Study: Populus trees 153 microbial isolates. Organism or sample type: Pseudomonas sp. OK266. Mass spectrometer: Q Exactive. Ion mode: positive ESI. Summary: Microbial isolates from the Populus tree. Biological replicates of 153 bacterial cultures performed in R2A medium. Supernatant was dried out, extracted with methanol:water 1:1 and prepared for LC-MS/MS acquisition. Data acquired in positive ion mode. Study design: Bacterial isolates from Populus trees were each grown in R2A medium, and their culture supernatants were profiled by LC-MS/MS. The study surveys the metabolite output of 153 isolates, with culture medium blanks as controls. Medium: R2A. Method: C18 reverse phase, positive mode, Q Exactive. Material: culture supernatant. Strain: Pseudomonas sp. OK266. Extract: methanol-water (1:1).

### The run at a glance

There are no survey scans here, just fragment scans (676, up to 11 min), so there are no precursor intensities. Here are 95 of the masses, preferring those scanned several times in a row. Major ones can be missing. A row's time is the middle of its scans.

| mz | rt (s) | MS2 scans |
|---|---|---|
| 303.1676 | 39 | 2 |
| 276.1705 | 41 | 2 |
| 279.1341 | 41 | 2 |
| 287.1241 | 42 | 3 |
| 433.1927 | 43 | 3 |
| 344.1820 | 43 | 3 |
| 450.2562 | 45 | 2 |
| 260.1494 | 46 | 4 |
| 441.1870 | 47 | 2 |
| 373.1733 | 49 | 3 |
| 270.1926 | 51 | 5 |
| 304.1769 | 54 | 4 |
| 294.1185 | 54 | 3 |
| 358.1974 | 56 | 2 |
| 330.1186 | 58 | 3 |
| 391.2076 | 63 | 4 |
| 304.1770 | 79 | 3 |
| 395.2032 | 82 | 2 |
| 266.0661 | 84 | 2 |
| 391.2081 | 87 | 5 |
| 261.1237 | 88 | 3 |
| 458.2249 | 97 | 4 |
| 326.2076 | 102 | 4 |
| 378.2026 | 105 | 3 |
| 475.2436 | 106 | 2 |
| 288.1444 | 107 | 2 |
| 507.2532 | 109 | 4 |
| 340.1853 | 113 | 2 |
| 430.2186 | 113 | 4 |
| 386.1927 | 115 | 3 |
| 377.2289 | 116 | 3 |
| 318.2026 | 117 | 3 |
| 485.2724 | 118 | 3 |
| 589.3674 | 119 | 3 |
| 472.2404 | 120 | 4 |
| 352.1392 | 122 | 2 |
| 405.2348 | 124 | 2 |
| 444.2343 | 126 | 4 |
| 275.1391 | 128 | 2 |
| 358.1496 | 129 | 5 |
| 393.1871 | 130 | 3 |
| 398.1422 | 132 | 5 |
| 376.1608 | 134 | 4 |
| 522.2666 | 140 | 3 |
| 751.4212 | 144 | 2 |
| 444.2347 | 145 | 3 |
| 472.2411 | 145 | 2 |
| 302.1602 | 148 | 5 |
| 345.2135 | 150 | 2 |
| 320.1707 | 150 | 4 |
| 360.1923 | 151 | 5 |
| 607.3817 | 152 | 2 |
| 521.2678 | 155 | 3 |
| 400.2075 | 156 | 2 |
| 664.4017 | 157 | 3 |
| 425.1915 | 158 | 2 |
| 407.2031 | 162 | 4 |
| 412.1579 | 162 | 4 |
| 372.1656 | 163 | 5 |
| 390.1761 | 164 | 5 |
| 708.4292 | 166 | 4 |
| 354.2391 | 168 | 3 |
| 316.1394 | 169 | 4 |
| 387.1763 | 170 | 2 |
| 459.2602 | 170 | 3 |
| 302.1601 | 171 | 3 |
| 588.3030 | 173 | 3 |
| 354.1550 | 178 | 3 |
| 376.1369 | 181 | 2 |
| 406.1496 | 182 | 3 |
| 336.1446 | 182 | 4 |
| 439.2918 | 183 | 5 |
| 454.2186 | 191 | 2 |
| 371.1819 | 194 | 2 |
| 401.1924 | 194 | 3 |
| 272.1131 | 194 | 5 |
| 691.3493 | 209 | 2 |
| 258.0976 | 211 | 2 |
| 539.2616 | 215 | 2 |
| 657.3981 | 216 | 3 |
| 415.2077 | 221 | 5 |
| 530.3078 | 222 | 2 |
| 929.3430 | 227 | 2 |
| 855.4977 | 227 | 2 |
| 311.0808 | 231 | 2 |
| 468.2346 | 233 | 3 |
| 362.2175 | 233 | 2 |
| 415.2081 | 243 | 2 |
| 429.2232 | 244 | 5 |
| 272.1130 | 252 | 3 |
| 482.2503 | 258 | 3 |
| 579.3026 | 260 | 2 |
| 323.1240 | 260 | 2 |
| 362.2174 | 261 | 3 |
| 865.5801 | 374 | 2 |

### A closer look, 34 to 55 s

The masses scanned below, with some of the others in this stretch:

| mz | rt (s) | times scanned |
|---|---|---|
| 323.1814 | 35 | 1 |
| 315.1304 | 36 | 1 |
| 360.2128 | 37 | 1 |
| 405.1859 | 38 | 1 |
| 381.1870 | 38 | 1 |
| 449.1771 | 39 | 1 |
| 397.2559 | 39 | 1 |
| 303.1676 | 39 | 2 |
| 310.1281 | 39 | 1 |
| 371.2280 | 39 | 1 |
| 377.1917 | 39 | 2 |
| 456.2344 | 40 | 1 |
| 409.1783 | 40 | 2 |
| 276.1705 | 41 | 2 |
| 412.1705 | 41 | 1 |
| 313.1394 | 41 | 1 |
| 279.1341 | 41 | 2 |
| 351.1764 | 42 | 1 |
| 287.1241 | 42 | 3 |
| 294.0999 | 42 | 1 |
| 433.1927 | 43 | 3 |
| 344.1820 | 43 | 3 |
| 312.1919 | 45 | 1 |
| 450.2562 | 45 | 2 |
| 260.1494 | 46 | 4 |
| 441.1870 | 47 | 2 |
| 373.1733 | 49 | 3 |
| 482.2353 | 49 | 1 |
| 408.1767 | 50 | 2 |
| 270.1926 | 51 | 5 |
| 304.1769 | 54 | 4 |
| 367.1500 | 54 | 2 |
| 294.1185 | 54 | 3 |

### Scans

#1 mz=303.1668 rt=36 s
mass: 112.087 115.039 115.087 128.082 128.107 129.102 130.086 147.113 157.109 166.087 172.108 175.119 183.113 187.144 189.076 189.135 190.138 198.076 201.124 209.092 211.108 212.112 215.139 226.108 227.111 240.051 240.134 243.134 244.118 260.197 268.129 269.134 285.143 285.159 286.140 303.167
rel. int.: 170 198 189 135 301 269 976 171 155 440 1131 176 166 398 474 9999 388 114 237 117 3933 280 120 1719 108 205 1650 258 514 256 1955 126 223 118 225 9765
Formula C12H22N4O5 ([M+H]+), rings plus double bonds: 4. No structure assigned.

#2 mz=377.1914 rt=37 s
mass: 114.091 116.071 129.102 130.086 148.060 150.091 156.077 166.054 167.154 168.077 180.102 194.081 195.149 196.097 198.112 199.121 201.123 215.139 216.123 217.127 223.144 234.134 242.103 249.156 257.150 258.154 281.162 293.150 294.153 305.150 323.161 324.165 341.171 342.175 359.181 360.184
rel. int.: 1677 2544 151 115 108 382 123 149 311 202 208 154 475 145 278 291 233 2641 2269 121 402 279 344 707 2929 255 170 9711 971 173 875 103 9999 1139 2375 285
Neutral losses: H2O to 359.181, 2 H2O to 341.171, C6H10O5 to 215.139. Likely formula C16H28N2O8 ([M+H]+, ion C16H29N2O8+). Class: Carboxylic acids and derivatives.
Possible structures for C16H28N2O8 [M+H]+ (probability):
- 12% CC(C)C(NCC(=O)C(O)C(O)C(O)CO)C(=O)N1CCCC1C(=O)O (in silico)
- 88% none of these

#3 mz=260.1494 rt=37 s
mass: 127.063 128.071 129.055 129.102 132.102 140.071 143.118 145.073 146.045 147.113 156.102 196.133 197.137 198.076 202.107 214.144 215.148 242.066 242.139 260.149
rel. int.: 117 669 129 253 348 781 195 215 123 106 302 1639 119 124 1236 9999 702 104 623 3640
Likely formula C12H21NO5 ([M+H]+, ion C12H22NO5+). Class: Carboxylic acids and derivatives.

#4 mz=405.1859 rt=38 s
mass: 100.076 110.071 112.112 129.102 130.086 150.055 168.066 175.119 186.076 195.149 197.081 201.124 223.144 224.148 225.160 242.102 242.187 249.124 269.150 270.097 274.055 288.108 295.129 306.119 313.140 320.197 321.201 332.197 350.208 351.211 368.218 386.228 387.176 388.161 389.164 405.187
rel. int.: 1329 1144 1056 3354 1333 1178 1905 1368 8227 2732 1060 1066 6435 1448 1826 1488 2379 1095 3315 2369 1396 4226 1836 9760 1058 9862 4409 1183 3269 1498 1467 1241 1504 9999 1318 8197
Neutral losses: NH3 to 388.161, H2O to 387.176. Low-mass fragments fit 168.066 C8H10NO3+, 130.086 C6H12NO2+, 112.112 C7H14N+, 110.071 C5H8N3+, 100.076 C5H10NO+. No confident formula. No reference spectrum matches.

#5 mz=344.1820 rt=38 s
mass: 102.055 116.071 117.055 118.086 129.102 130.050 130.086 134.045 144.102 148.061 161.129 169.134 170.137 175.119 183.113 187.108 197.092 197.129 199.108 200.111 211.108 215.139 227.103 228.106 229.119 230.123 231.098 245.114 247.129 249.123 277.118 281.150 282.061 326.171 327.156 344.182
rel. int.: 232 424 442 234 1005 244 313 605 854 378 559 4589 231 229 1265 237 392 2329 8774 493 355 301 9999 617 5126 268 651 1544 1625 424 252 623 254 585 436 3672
Likely formula C15H25N3O6 ([M+H]+, ion C15H26N3O6+). Class: Carboxylic acids and derivatives.
Possible structures for C15H25N3O6 [M+H]+ (probability):
- 43% Pro-Glu-Val, CC(C)C(NC(=O)C(CCC(=O)O)NC(=O)C1CCCN1)C(=O)O
- 57% none of these

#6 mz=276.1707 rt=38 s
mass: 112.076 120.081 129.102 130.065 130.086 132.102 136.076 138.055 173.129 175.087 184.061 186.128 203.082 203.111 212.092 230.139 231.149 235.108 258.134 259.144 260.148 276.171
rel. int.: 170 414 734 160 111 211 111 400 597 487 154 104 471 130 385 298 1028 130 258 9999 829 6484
Likely formula C15H21N3O2 ([M+H]+, ion C15H22N3O2+). Class: Carboxylic acids and derivatives.
Possible structures for C15H21N3O2 [M+H]+ (probability):
- 39% 3-(4-aminobutyl)-6-benzylpiperazine-2,5-dione, NCCCCC1NC(=O)C(Cc2ccccc2)NC1=O
- 61% none of these

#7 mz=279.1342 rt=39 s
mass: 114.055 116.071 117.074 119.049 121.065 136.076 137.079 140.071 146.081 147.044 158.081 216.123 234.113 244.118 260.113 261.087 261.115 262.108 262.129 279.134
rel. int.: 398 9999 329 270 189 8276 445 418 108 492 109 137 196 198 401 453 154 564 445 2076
Likely formula C14H18N2O4 ([M+H]+, ion C14H19N2O4+). Class: Carboxylic acids and derivatives.
Possible structures for C14H18N2O4 [M+H]+ (probability):
- 11% tyrosyl-proline, NC(Cc1ccc(O)cc1)C(=O)N1CCCC1C(=O)O
- 89% none of these

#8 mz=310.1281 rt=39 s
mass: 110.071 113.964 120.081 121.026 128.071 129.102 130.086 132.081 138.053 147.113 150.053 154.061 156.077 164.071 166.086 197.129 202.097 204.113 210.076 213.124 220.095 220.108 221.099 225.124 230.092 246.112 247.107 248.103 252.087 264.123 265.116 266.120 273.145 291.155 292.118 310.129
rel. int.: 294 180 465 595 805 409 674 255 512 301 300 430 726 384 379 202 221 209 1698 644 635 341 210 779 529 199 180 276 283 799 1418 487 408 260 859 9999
Neutral losses: H2O to 292.118, CH2O2 to 264.123, CH2O2 + H2O to 246.112, C6H10O4 to 164.071. Likely formula C15H19NO6 ([M+H]+, ion C15H20NO6+).

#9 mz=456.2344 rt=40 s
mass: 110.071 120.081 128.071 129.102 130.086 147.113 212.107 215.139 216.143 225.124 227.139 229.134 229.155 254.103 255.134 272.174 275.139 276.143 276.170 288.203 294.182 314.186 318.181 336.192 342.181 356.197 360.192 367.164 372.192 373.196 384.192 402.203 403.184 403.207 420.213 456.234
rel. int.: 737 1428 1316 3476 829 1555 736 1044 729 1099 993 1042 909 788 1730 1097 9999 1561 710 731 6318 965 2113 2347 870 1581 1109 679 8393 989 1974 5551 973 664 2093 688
Likely formula C21H33N3O8 ([M+H]+, ion C21H34N3O8+). Class: Carboxylic acids and derivatives.

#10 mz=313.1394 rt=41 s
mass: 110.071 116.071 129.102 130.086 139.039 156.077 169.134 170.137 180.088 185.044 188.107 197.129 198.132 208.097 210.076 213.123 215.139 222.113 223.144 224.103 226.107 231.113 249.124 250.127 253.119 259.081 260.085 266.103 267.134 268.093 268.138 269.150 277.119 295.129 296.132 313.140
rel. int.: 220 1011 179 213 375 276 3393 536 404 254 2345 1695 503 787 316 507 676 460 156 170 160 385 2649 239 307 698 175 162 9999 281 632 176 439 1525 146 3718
Likely formula C14H20N2O6 ([M+H]+, ion C14H21N2O6+). Class: Carboxylic acids and derivatives.

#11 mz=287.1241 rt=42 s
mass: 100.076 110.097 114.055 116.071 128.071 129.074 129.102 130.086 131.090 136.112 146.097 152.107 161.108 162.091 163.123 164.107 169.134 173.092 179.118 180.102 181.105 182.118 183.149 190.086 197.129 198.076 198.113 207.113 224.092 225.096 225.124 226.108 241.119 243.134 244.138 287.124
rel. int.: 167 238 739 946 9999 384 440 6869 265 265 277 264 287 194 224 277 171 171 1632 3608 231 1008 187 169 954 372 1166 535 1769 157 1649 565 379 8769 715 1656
Ion formula C12H19N2O6+; adduct and structure open. Class: Carboxylic acids and derivatives.

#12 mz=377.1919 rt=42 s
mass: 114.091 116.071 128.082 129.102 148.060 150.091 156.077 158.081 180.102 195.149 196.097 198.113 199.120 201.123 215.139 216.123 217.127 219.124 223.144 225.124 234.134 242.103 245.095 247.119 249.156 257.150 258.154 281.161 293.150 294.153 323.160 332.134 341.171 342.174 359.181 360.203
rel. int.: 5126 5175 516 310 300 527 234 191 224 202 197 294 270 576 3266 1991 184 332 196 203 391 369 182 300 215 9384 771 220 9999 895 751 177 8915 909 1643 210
Likely formula C16H28N2O8 ([M+H]+, ion C16H29N2O8+).

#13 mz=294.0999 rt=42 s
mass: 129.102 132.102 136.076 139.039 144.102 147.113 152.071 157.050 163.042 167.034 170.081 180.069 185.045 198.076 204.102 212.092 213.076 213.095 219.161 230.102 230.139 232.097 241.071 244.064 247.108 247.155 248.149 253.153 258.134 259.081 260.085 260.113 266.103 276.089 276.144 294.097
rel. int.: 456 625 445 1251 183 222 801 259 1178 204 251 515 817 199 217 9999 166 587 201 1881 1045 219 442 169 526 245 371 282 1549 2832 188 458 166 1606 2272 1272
Neutral losses: H2O to 276.089. Low-mass fragments fit 152.071 C8H10NO2+, 132.102 C6H14NO2+. Formula candidates: C11H20NO6S+ 0.54. If right, neutral C11H19NO6S, [M+H]+. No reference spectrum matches.

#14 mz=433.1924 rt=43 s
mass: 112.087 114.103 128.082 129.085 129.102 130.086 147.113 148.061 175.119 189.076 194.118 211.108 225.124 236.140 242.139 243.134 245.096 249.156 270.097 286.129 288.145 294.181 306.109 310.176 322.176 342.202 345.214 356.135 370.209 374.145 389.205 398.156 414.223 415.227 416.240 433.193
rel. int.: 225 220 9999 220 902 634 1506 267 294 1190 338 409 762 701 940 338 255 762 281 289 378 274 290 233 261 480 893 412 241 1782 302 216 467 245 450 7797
Low-mass fragments fit 147.113 C6H15N2O2+, 130.086 C6H12NO2+, 128.082 C5H10N3O+. Formula candidates: C17H29N4O9+ 0.16. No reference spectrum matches.

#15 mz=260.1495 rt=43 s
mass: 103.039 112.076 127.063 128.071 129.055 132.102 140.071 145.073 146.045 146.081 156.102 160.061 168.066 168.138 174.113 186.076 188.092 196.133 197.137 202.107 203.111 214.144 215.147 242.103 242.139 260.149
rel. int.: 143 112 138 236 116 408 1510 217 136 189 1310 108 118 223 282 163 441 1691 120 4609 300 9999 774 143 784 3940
Likely formula C12H21NO5 ([M+H]+, ion C12H22NO5+). Class: Carboxylic acids and derivatives.
Possible structures for C12H21NO5 [M+H]+ (probability):
- 11% CC(=O)CCC(NC(CC(C)C)C(=O)O)C(=O)O (in silico)
- 89% none of these

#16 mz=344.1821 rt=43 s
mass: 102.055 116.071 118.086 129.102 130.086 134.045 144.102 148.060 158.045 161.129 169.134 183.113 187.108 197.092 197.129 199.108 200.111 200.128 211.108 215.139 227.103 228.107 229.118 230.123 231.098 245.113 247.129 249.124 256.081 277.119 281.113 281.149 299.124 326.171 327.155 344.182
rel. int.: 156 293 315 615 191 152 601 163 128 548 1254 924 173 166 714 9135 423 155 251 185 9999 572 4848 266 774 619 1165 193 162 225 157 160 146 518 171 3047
Likely formula C15H25N3O6 ([M+H]+, ion C15H26N3O6+). Class: Carboxylic acids and derivatives.
Possible structures for C15H25N3O6 [M+H]+ (probability):
- 43% Pro-Glu-Val, CC(C)C(NC(=O)C(CCC(=O)O)NC(=O)C1CCCN1)C(=O)O
- 57% none of these

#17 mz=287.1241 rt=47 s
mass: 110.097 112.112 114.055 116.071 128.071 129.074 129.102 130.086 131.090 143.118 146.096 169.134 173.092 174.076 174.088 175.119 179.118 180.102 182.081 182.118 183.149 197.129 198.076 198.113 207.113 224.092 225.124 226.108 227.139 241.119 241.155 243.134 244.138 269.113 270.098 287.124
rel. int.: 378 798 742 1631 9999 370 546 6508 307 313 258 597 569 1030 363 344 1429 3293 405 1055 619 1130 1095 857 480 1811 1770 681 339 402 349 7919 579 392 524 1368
Ion formula C12H19N2O6+; adduct and structure open. Class: Carboxylic acids and derivatives.

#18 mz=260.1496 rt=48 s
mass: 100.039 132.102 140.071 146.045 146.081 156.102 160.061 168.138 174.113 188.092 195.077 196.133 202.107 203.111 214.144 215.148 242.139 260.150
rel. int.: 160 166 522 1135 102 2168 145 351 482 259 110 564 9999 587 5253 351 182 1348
Level 3: related to the [M+H]+ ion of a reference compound, CC(=O)OCC(NC(CC(C)C)C(=O)O)C(=O)O, with +CH2 -O (-1.9793 Da). That gives C12H21NO5 ([M+H]+). Treat the relationship as a lead only.

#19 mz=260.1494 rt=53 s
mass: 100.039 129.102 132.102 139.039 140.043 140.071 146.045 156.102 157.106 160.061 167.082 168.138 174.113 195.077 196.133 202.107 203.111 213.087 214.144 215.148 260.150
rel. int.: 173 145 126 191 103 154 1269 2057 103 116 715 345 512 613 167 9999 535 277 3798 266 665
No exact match. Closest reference: a known compound, CC(=O)OCC(NC(CC(C)C)C(=O)O)C(=O)O ([M+H]+ 262.1285), shifted by -1.9793 (+CH2 -O). Ion C12H22NO5+, neutral C12H21NO5. The scaffold is a hypothesis.

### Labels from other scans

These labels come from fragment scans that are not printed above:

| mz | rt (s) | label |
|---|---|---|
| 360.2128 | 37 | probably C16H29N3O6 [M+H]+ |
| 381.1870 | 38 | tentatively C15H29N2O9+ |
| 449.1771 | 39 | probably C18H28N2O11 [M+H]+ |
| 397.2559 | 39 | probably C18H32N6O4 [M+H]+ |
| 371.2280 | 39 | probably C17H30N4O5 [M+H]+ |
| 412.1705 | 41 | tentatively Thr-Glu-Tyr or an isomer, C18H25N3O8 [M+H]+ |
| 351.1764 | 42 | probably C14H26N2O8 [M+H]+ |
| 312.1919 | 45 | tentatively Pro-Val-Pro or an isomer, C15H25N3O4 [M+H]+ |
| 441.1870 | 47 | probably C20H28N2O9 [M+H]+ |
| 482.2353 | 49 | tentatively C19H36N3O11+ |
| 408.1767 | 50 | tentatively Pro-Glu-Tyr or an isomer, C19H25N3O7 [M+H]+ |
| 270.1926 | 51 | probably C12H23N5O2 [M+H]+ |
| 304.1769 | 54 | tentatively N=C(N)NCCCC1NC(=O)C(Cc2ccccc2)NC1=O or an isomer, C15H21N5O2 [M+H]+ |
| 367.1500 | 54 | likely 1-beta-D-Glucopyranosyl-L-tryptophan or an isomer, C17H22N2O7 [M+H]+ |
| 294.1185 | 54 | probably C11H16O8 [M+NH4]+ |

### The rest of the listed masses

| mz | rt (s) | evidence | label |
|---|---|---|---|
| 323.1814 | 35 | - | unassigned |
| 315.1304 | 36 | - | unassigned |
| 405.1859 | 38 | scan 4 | unassigned |
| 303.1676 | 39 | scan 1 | probably C12H22N4O5 [M+H]+ |
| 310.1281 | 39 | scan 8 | probably C15H19NO6 [M+H]+ |
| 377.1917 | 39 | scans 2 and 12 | probably C16H28N2O8 [M+H]+ |
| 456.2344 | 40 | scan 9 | probably C21H33N3O8 [M+H]+ |
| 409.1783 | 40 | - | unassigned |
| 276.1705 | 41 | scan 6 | probably C15H21N3O2 [M+H]+ |
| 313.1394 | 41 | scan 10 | probably C14H20N2O6 [M+H]+ |
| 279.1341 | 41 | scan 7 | probably C14H18N2O4 [M+H]+ |
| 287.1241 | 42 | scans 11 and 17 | C12H19N2O6+ |
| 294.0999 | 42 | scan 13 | unassigned |
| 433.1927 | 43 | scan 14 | unassigned |
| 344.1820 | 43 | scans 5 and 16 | probably C15H25N3O6 [M+H]+ |
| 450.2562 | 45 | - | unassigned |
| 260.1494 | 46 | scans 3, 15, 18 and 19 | probably C12H21NO5 [M+H]+ |
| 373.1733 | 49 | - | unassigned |